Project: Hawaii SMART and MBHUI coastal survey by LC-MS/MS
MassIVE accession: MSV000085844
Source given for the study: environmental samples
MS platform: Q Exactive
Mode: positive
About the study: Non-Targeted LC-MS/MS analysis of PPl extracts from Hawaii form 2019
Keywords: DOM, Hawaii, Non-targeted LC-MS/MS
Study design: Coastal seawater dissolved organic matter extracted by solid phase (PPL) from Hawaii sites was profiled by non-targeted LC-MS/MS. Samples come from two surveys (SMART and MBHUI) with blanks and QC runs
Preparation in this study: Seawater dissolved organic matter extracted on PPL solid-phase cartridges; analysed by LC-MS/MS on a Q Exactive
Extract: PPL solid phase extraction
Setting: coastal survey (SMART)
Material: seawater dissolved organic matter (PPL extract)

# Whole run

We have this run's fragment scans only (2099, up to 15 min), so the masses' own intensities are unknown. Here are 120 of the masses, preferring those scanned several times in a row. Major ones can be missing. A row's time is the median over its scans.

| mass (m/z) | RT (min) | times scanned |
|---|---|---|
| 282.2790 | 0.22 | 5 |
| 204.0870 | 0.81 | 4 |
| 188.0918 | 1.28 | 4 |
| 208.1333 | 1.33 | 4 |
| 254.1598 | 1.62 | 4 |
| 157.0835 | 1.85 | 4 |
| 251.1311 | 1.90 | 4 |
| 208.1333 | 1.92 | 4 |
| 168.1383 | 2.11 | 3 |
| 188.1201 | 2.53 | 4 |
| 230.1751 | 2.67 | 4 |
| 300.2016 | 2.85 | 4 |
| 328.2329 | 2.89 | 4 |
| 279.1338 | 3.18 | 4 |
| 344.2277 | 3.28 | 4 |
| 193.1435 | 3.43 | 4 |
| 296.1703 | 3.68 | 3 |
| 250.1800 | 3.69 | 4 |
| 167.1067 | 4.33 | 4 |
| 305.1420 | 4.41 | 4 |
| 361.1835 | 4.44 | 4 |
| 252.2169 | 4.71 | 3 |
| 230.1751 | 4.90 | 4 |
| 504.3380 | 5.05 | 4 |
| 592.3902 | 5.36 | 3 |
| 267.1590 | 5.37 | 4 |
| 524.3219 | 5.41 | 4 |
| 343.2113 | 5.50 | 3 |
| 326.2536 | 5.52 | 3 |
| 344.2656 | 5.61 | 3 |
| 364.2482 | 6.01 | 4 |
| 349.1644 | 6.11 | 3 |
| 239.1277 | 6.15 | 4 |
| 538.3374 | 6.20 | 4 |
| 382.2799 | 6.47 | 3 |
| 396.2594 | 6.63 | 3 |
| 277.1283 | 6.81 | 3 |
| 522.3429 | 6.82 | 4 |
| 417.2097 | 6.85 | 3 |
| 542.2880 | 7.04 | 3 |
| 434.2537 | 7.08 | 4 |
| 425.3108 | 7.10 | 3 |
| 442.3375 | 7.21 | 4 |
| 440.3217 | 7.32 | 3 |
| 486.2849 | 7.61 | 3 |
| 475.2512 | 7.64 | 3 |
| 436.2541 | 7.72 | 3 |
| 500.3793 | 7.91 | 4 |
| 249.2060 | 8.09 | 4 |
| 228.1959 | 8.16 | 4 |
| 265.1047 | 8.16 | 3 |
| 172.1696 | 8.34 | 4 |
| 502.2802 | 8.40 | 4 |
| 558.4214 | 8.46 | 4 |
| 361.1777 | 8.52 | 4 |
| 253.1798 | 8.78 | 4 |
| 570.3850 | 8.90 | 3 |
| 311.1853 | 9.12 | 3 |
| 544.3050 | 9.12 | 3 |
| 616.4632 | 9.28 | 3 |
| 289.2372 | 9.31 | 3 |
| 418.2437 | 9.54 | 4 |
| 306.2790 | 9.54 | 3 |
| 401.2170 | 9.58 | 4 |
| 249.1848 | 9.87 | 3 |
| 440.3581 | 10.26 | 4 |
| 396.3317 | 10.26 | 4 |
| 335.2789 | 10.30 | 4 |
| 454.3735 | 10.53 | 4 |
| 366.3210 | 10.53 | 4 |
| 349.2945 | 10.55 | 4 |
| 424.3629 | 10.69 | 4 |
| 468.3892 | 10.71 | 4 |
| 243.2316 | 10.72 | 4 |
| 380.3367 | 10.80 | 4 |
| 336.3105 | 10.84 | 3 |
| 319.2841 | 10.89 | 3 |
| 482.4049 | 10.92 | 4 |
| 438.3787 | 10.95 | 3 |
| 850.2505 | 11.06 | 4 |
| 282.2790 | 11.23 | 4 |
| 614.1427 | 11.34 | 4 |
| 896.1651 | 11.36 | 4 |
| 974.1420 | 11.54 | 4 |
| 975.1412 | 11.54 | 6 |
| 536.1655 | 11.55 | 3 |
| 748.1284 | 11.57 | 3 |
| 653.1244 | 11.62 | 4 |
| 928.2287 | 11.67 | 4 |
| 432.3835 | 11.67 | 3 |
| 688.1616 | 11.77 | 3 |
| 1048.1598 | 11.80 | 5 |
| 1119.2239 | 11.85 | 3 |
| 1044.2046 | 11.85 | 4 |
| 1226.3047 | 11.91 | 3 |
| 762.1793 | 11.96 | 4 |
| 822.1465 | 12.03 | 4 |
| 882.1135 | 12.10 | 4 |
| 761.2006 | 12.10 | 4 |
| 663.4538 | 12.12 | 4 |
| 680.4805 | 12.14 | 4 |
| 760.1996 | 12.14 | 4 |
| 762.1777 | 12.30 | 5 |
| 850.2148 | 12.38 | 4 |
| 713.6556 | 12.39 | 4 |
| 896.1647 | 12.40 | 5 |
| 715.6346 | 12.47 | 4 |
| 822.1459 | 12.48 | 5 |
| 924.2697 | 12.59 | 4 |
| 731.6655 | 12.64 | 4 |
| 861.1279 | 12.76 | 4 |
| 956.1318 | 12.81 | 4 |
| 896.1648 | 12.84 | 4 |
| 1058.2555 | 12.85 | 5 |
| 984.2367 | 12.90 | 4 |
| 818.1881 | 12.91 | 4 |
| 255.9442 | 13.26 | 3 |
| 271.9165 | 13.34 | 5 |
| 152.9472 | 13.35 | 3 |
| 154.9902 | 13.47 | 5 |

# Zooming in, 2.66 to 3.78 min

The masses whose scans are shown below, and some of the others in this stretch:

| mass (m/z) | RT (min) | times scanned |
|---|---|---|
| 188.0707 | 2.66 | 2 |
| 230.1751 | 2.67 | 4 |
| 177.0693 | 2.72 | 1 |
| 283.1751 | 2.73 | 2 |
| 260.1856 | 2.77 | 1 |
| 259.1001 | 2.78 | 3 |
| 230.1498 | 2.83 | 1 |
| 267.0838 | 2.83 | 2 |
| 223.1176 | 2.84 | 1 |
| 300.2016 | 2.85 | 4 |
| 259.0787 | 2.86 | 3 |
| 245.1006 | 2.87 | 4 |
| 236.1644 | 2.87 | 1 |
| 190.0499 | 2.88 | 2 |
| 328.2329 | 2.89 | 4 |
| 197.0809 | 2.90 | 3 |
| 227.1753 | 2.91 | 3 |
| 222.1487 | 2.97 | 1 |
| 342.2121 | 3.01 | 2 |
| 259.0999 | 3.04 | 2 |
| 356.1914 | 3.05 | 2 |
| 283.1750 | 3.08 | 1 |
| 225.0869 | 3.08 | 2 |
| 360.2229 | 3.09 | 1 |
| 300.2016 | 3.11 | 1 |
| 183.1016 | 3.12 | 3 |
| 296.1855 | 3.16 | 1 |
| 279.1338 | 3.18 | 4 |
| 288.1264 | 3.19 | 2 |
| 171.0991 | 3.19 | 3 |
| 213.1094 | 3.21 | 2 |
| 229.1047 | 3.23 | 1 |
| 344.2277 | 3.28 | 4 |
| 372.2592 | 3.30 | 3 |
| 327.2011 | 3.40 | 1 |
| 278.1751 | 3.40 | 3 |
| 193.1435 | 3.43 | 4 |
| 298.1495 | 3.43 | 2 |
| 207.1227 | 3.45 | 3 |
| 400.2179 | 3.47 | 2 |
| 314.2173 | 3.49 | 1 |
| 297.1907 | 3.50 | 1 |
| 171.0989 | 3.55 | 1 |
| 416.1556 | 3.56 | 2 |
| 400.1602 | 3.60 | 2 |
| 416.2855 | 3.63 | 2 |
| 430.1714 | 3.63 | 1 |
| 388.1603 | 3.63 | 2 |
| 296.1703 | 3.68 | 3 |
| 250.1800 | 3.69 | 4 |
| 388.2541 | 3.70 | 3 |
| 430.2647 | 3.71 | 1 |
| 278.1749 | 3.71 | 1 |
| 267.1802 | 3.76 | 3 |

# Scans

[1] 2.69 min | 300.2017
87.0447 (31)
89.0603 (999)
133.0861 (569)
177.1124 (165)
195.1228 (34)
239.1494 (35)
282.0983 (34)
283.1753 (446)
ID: Best structure, with high confidence: Hexaethylene glycol, OCCOCCOCCOCCOCCOCCO (C12H26O7, [M+NH4]+).
Peak assignments: 283.1753 C12H27O7+ (NH3 lost); 133.0861 C6H13O3+ from *CCOCCOCCO; 89.0603 C4H9O2+ from *CCOCCO
Candidates for C12H26O7 [M+NH4]+, with the chance of each: 0.95 Hexaethylene glycol, OCCOCCOCCOCCOCCOCCO; 0.05 other

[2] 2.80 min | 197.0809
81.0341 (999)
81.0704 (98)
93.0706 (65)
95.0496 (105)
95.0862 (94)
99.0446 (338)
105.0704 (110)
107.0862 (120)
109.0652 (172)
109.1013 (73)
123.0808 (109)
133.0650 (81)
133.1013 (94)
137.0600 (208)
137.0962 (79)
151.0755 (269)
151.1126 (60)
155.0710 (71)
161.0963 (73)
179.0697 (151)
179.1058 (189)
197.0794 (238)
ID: The ion is C10H13O4+.
Peak assignments: 197.0794 C10H13O4+ precursor; 155.0710 C8H11O3+ (C2H2O lost); 151.0755 C9H11O2+ (CH2O2 lost); 137.0600 C8H9O2+ (C2H4O2 lost); 133.0650 C9H9O+ (CH2O2 + H2O lost); 123.0808 C8H11O+ (C2H2O3 lost); 109.1013 C8H13+ (C2O4 lost); 109.0652 C7H9O+ (C3H4O3 lost); 107.0862 C8H11+ (C2H2O4 lost); 105.0704 C8H9+ (C2H4O4 lost); 99.0446 C5H7O2+ (C5H6O2 lost); 95.0862 C7H11+; 95.0496 C6H7O+; 93.0706 C7H9+; 81.0704 C6H9+; 81.0341 C5H5O+

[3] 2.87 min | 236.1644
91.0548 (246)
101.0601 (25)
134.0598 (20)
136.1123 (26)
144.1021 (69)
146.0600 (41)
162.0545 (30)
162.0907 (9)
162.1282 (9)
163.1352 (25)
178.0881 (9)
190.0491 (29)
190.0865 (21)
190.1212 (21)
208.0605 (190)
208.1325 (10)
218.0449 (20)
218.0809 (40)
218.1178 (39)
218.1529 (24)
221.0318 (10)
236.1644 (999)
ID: The ion is C14H22NO2+.
Peak assignments: 236.1644 C14H22NO2+ precursor; 163.1352 C11H17N+•; 144.1021 C7H14NO2+ (C7H8 lost); 136.1123 C9H14N+; 134.0598 C8H8NO+; 101.0601 C5H9O2+; 91.0548 C7H7+
Candidates for C14H21NO2 [M+H]+, with the chance of each: 0.18 5-(1-phenylpropan-2-ylamino)pentanoic acid, CC(Cc1ccccc1)NCCCCC(=O)O; 0.04 3-methyl-2-(1-phenylpropan-2-ylamino)butanoic acid, CC(Cc1ccccc1)NC(C(=O)O)C(C)C; 0.78 other

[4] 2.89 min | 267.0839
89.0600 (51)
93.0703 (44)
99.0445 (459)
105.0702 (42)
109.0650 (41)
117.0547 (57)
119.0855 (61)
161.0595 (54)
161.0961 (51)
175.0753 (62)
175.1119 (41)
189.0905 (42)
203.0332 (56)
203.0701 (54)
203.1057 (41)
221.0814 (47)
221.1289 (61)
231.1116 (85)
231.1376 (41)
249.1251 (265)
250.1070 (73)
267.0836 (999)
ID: The ion is C11H16NaO6+. This ion alone may not settle the call.
Peak assignments: 267.0836 C11H16NaO6+ precursor; 175.0753 C11H11O2+; 161.0595 C10H9O2+; 119.0855 C9H11+; 117.0547 C5H9O3+; 109.0650 C7H9O+; 105.0702 C8H9+; 99.0445 C5H7O2+; 93.0703 C7H9+; 89.0600 C4H9O2+

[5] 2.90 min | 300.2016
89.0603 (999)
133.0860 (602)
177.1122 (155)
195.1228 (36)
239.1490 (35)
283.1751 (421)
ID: Best structure, with high confidence: Hexaethylene glycol, OCCOCCOCCOCCOCCOCCO (C12H26O7, [M+NH4]+).
Peak assignments: 283.1751 C12H27O7+ (NH3 lost); 133.0860 C6H13O3+ from *CCOCCOCCO; 89.0603 C4H9O2+ from *CCOCCO
Candidates for C12H26O7 [M+NH4]+, with the chance of each: 0.95 Hexaethylene glycol, OCCOCCOCCOCCOCCOCCO; 0.05 other

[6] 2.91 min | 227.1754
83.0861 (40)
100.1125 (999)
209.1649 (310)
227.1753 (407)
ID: The ion is C12H23N2O2+.
Peak assignments: 227.1753 C12H23N2O2+ precursor; 209.1649 C12H21N2O+ (H2O lost); 100.1125 C6H14N+; 83.0861 C6H11+

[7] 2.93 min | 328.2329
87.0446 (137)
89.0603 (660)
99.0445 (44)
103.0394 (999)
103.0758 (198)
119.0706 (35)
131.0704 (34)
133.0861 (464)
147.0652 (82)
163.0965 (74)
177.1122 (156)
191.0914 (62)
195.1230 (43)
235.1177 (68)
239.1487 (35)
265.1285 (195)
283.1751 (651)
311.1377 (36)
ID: Ion C14H34NO7+, likely [M+NH4]+ of C14H30O7; structure open.
Peak assignments: 283.1751 C12H27O7+ (C2H7N lost); 195.1230 C8H19O5+; 177.1122 C8H17O4+; 163.0965 C7H15O4+; 147.0652 C6H11O4+; 133.0861 C6H13O3+; 103.0758 C5H11O2+; 103.0394 C4H7O3+; 99.0445 C5H7O2+; 89.0603 C4H9O2+; 87.0446 C4H7O2+

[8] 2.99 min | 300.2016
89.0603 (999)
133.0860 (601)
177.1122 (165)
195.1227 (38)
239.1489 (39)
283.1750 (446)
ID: Best structure, with high confidence: Hexaethylene glycol, OCCOCCOCCOCCOCCOCCO (C12H26O7, [M+NH4]+). Likely class: Organooxygen compounds.
Peak assignments: 283.1750 C12H27O7+ (NH3 lost); 133.0860 C6H13O3+ from *CCOCCOCCO; 89.0603 C4H9O2+ from *CCOCCO
Candidates for C12H26O7 [M+NH4]+, with the chance of each: 0.95 Hexaethylene glycol, OCCOCCOCCOCCOCCOCCO; 0.05 other

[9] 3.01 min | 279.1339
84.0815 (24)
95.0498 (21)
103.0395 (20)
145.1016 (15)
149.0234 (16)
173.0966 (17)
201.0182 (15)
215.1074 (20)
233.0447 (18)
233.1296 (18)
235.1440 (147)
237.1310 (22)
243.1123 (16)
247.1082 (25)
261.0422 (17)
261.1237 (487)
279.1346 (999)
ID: Best ion formula, uncertain: C14H19N2O4+.
Peak assignments: 279.1346 C14H19N2O4+ precursor; 261.1237 C14H17N2O3+ (H2O lost); 247.1082 C13H15N2O3+ (CH4O lost); 235.1440 C13H19N2O2+ (CO2 lost); 103.0395 C4H7O3+; 95.0498 C6H7O+; 84.0815 C5H10N+

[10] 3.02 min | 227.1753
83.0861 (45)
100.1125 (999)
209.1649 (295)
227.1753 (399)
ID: The ion is C12H23N2O2+.
Peak assignments: 227.1753 C12H23N2O2+ precursor; 209.1649 C12H21N2O+ (H2O lost); 100.1125 C6H14N+; 83.0861 C6H11+

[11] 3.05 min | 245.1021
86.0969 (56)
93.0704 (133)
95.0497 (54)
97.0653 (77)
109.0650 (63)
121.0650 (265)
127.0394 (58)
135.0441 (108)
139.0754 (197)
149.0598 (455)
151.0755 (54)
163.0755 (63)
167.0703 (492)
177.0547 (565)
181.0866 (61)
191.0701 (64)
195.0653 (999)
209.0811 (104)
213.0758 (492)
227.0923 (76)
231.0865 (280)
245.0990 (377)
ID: Ion C11H17O6+, likely [M+H]+ of C11H16O6; structure open.
Peak assignments: 231.0865 C10H15O6+ (CH2 lost); 227.0923 C11H15O5+ (H2O lost); 213.0758 C10H13O5+ (CH4O lost); 209.0811 C11H13O4+ (2 H2O lost); 195.0653 C10H11O4+; 191.0701 C11H11O3+ (3 H2O lost); 181.0866 C10H13O3+ (CH2O2 + H2O lost); 177.0547 C10H9O3+; 167.0703 C9H11O3+ (C2H6O3 lost); 163.0755 C10H11O2+; 151.0755 C9H11O2+ (C2H6O4 lost); 149.0598 C9H9O2+; 139.0754 C8H11O2+; 135.0441 C8H7O2+; 127.0394 C6H7O3+; 121.0650 C8H9O+; 109.0650 C7H9O+; 97.0653 C6H9O+; 95.0497 C6H7O+; 93.0704 C7H9+

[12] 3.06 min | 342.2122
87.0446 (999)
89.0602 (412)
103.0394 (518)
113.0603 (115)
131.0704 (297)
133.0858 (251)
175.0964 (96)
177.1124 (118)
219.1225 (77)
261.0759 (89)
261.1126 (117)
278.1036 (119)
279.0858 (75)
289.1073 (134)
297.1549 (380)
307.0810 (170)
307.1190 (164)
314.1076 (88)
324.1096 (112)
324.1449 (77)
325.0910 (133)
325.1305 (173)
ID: Ion C14H32NO8+, likely [M+NH4]+ of C14H28O8; structure open.
Peak assignments: 297.1549 C12H25O8+ (C2H7N lost); 177.1124 C8H17O4+; 175.0964 C8H15O4+; 133.0858 C6H13O3+; 131.0704 C6H11O3+; 113.0603 C6H9O2+; 103.0394 C4H7O3+; 89.0602 C4H9O2+; 87.0446 C4H7O2+

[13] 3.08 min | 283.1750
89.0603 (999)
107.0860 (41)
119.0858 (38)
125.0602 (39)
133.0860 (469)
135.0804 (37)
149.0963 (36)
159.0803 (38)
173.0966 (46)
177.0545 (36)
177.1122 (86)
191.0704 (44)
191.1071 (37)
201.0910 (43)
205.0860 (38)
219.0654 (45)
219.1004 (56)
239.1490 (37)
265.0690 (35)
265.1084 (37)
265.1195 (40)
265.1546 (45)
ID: [M+H]+ of C12H26O7, probably Hexaethylene glycol, OCCOCCOCCOCCOCCOCCO.
Peak assignments: 177.1122 C8H17O4+ from *CCOCCOCCOCCO; 133.0860 C6H13O3+ from *CCOCCOCCO; 107.0860 C8H11+; 89.0603 C4H9O2+ from *CCOCCO
Candidates for C12H26O7 [M+H]+, with the chance of each: 0.78 Hexaethylene glycol, OCCOCCOCCOCCOCCOCCO; 0.22 other

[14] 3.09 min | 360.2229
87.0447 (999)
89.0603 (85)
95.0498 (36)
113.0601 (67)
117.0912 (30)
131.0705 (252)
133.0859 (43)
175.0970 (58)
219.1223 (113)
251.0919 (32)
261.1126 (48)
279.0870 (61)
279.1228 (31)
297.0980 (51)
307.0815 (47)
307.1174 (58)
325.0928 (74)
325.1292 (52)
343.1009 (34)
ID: The ion is C14H34NO9+. This ion alone may not settle the call.
Peak assignments: 175.0970 C8H15O4+; 133.0859 C6H13O3+; 131.0705 C6H11O3+; 113.0601 C6H9O2+; 89.0603 C4H9O2+; 87.0447 C4H7O2+

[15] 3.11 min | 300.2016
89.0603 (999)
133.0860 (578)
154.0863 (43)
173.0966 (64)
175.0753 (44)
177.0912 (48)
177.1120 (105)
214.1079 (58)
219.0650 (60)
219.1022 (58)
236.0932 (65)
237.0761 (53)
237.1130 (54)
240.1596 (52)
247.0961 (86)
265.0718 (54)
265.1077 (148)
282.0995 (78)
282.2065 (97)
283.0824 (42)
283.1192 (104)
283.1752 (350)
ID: Elutes with scan 13, and the two masses fit one molecule, C12H26O7, as [M+H]+ there and [M+NH4]+ here. The ion is then C12H30NO7+.
Peak assignments: 283.1752 C12H27O7+ (NH3 lost); 154.0863 C8H12NO2+; 133.0860 C6H13O3+; 89.0603 C4H9O2+

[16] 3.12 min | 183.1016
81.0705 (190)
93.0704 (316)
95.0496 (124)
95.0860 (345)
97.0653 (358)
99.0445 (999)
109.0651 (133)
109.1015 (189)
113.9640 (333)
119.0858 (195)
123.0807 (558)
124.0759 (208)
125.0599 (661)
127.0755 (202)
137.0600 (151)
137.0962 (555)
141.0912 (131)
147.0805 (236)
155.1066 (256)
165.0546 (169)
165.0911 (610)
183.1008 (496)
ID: The ion is C10H15O3+.
Peak assignments: 183.1008 C10H15O3+ precursor; 165.0911 C10H13O2+ (H2O lost); 155.1066 C9H15O2+ (CO lost); 147.0805 C10H11O+ (2 H2O lost); 141.0912 C8H13O2+ (C2H2O lost); 137.0962 C9H13O+ (CH2O2 lost); 137.0600 C8H9O2+ (C2H6O lost); 127.0755 C7H11O2+ (C3H4O lost); 125.0599 C7H9O2+ (C3H6O lost); 123.0807 C8H11O+ (C2H4O2 lost); 119.0858 C9H11+ (CH2O2 + H2O lost); 109.1015 C8H13+ (C2H2O3 lost); 109.0651 C7H9O+ (C3H6O2 lost); 99.0445 C5H7O2+ (C5H8O lost); 97.0653 C6H9O+ (C4H6O2 lost); 95.0860 C7H11+ (C3H4O3 lost); 95.0496 C6H7O+ (C4H8O2 lost); 93.0704 C7H9+ (C3H6O3 lost); 81.0705 C6H9+

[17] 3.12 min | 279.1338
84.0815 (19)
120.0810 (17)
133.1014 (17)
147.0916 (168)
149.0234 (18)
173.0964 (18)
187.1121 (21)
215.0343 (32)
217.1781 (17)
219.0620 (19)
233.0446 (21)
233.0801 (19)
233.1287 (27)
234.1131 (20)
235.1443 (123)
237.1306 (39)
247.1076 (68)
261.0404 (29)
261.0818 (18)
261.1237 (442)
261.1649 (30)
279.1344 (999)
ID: Best ion formula, uncertain: C14H19N2O4+.
Peak assignments: 279.1344 C14H19N2O4+ precursor; 261.1237 C14H17N2O3+ (H2O lost); 247.1076 C13H15N2O3+ (CH4O lost); 235.1443 C13H19N2O2+ (CO2 lost); 234.1131 C13H16NO3+ (CH3NO lost); 233.1287 C13H17N2O2+ (CH2O2 lost); 187.1121 C13H15O+ (CH4N2O3 lost); 149.0234 C8H5O3+; 147.0916 C9H11N2+; 84.0815 C5H10N+

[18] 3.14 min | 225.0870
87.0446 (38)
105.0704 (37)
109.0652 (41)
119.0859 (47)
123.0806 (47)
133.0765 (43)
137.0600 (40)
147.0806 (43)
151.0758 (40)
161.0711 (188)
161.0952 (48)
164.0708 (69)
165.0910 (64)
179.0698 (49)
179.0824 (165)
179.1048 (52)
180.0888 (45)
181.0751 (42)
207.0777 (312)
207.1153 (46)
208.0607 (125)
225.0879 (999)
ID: Ion C10H13N2O4+, likely [M+H]+ of C10H12N2O4; structure open.
Peak assignments: 225.0879 C10H13N2O4+ precursor; 208.0607 C10H10NO4+ (NH3 lost); 207.0777 C10H11N2O3+ (H2O lost); 180.0888 C9H12N2O2+•; 179.0824 C9H11N2O2+ (CH2O2 lost); 164.0708 C9H10NO2+ (CH3NO2 lost); 161.0711 C9H9N2O+ (CH2O2 + H2O lost); 151.0758 C9H11O2+ (CH2N2O2 lost); 137.0600 C8H9O2+ (C2H4N2O2 lost); 133.0765 C8H9N2+ (C2H4O4 lost); 123.0806 C8H11O+; 119.0859 C9H11+; 109.0652 C7H9O+; 105.0704 C8H9+; 87.0446 C4H7O2+

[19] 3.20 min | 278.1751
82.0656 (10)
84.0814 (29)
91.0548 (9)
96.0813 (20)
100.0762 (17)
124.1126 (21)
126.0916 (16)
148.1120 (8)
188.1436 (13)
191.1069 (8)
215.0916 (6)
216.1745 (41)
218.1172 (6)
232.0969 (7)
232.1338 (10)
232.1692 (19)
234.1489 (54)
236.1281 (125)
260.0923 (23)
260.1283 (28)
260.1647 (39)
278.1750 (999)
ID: The ion is C16H24NO3+.
Peak assignments: 278.1750 C16H24NO3+ precursor; 260.1647 C16H22NO2+ (H2O lost); 236.1281 C13H18NO3+ (C3H6 lost); 234.1489 C14H20NO2+ (C2H4O lost); 232.1692 C15H22NO+ (CH2O2 lost); 232.1338 C14H18NO2+ (C2H6O lost); 218.1172 C13H16NO2+ (C3H8O lost); 216.1745 C15H22N+ (CH2O3 lost); 191.1069 C12H15O2+ (C4H9NO lost); 188.1436 C13H18N+ (C3H6O3 lost); 148.1120 C10H14N+; 126.0916 C7H12NO+; 124.1126 C8H14N+; 100.0762 C5H10NO+; 96.0813 C6H10N+; 91.0548 C7H7+; 84.0814 C5H10N+; 82.0656 C5H8N+

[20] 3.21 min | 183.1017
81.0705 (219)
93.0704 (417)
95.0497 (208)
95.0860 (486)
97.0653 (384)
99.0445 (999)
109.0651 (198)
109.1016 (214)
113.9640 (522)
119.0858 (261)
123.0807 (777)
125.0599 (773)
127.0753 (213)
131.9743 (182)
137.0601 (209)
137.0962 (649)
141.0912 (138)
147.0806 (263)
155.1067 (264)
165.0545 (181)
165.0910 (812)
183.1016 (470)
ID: The ion is C10H15O3+.
Peak assignments: 183.1016 C10H15O3+ precursor; 165.0910 C10H13O2+ (H2O lost); 155.1067 C9H15O2+ (CO lost); 147.0806 C10H11O+ (2 H2O lost); 141.0912 C8H13O2+ (C2H2O lost); 137.0962 C9H13O+ (CH2O2 lost); 137.0601 C8H9O2+ (C2H6O lost); 127.0753 C7H11O2+ (C3H4O lost); 125.0599 C7H9O2+ (C3H6O lost); 123.0807 C8H11O+ (C2H4O2 lost); 119.0858 C9H11+ (CH2O2 + H2O lost); 109.1016 C8H13+ (C2H2O3 lost); 109.0651 C7H9O+ (C3H6O2 lost); 99.0445 C5H7O2+ (C5H8O lost); 97.0653 C6H9O+ (C4H6O2 lost); 95.0860 C7H11+ (C3H4O3 lost); 95.0497 C6H7O+ (C4H8O2 lost); 93.0704 C7H9+ (C3H6O3 lost); 81.0705 C6H9+

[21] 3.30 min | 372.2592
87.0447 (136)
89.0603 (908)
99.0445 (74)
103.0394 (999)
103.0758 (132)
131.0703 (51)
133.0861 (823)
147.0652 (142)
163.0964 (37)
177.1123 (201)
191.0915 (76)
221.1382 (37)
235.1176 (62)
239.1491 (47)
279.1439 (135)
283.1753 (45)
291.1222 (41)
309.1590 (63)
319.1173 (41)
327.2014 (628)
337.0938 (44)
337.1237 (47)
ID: Ion C16H38NO8+, likely [M+NH4]+ of C16H34O8; structure open.
Peak assignments: 327.2014 C14H31O8+ (C2H7N lost); 283.1753 C12H27O7+ (C4H11NO lost); 239.1491 C10H23O6+; 191.0915 C8H15O5+; 177.1123 C8H17O4+; 147.0652 C6H11O4+; 133.0861 C6H13O3+; 131.0703 C6H11O3+; 103.0758 C5H11O2+; 103.0394 C4H7O3+; 99.0445 C5H7O2+; 89.0603 C4H9O2+; 87.0447 C4H7O2+

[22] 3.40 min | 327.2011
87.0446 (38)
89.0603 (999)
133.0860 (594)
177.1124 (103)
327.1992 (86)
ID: The ion is C14H31O8+.
Peak assignments: 327.1992 C14H31O8+ precursor; 177.1124 C8H17O4+; 133.0860 C6H13O3+; 89.0603 C4H9O2+

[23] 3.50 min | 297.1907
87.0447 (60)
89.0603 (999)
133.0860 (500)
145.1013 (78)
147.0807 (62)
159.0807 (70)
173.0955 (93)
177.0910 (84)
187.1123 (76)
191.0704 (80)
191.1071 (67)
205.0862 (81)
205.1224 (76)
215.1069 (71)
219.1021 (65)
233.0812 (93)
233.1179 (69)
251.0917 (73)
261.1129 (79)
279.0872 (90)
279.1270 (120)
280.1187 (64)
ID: The ion is C13H29O7+. This ion alone may not settle the call.
Peak assignments: 159.0807 C11H11O+; 147.0807 C10H11O+; 145.1013 C11H13+; 133.0860 C6H13O3+; 89.0603 C4H9O2+; 87.0447 C4H7O2+

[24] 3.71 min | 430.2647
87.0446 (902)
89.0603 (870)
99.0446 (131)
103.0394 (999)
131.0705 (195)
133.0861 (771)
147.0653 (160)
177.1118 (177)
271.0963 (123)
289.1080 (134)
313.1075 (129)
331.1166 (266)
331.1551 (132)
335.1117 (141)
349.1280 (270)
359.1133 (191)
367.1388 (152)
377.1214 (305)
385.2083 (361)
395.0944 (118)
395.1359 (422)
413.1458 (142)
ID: Ion C18H40NO10+, likely [M+NH4]+ of C18H36O10; structure open.
Peak assignments: 385.2083 C16H33O10+ (C2H7N lost); 177.1118 C8H17O4+; 147.0653 C6H11O4+; 133.0861 C6H13O3+; 131.0705 C6H11O3+; 103.0394 C4H7O3+; 99.0446 C5H7O2+; 89.0603 C4H9O2+; 87.0446 C4H7O2+

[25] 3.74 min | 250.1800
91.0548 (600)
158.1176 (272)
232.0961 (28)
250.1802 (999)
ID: Ion C15H24NO2+, likely [M]+ of C15H24NO2; structure open.
Peak assignments: 250.1802 C15H24NO2+ precursor; 158.1176 C8H16NO2+ (C7H8 lost); 91.0548 C7H7+
Candidates, with the chance of each: 0.21 C[N+](C)(CCCCCC(=O)O)Cc1ccccc1 as [M]+ (in silico); 0.03 8-(benzylamino)octanoic acid, O=C(O)CCCCCCCNCc1ccccc1 as [M+H]+; 0.76 other

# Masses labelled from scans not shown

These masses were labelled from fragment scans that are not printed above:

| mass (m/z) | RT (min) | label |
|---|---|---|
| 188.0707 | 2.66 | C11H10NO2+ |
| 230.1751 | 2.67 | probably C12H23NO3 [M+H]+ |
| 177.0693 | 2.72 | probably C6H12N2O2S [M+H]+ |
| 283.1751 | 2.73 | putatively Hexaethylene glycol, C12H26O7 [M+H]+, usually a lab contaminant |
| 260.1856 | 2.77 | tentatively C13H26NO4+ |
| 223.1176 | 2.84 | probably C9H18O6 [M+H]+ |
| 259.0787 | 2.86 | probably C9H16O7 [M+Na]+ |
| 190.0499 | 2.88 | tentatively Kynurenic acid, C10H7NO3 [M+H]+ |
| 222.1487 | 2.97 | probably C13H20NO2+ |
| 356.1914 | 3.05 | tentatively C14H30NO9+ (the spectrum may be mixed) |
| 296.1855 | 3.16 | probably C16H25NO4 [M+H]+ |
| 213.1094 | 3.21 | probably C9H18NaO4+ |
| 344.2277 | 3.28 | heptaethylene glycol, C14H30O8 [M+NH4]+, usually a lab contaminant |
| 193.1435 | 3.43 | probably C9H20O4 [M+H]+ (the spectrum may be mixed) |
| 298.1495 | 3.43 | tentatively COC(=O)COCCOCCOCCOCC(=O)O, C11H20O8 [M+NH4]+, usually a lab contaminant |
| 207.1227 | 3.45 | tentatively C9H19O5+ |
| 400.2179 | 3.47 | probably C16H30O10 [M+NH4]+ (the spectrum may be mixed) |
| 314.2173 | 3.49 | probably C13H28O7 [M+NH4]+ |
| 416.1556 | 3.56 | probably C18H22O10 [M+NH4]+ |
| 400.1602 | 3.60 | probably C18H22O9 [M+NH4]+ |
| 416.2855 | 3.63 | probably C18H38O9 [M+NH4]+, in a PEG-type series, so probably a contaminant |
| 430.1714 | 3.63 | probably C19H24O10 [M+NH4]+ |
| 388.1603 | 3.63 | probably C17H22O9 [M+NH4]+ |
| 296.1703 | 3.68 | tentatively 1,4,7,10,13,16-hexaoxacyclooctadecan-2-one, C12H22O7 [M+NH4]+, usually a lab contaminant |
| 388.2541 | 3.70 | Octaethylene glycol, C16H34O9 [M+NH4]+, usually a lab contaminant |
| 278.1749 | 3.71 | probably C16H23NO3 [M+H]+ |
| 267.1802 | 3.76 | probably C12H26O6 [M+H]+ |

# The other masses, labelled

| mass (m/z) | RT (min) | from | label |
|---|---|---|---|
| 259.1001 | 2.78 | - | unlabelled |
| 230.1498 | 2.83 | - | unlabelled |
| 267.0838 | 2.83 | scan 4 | probably C11H16NaO6+ |
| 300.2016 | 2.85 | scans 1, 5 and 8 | Hexaethylene glycol, C12H26O7 [M+NH4]+, usually a lab contaminant |
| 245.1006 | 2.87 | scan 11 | probably C11H16O6 [M+H]+ |
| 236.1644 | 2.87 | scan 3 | C14H22NO2+ |
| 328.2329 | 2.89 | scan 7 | probably C14H30O7 [M+NH4]+, in a PEG-type series, so probably a contaminant |
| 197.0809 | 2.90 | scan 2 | C10H13O4+ |
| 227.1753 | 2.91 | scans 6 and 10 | C12H23N2O2+ |
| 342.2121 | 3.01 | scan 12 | probably C14H28O8 [M+NH4]+ |
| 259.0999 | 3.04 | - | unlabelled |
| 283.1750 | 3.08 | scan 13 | likely Hexaethylene glycol, C12H26O7 [M+H]+, usually a lab contaminant |
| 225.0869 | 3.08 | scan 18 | probably C10H12N2O4 [M+H]+ |
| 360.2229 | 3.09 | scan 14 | probably C14H34NO9+ |
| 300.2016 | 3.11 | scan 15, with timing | probably [M+NH4]+ of the molecule that gives 283.1750 (likely Hexaethylene glycol), usually a lab contaminant |
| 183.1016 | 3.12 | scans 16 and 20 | C10H15O3+ |
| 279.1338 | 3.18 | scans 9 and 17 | tentatively C14H19N2O4+ |
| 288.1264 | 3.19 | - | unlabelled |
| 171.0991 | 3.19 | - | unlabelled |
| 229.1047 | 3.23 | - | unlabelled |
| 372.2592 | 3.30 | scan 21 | probably C16H34O8 [M+NH4]+, in a PEG-type series, so probably a contaminant |
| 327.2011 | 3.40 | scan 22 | C14H31O8+, in a PEG-type series, so probably a contaminant |
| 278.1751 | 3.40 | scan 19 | C16H24NO3+ |
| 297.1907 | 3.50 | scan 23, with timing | probably [M+H]+ of the molecule that gives 314.2173 (C13H28O7) |
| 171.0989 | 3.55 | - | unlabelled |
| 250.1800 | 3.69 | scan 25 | probably C15H24NO2 [M]+ |
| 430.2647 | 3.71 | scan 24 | probably C18H36O10 [M+NH4]+ |

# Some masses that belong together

- At 3.08 min, 2 masses probably come from one molecule, likely Hexaethylene glycol (C12H26O7), usually a lab contaminant: 283.1750 [M+H]+ and 300.2016 [M+NH4]+.
- At 3.49 min, 2 masses probably come from one molecule, C13H28O7: 314.2173 [M+NH4]+ and 297.1907 [M+H]+.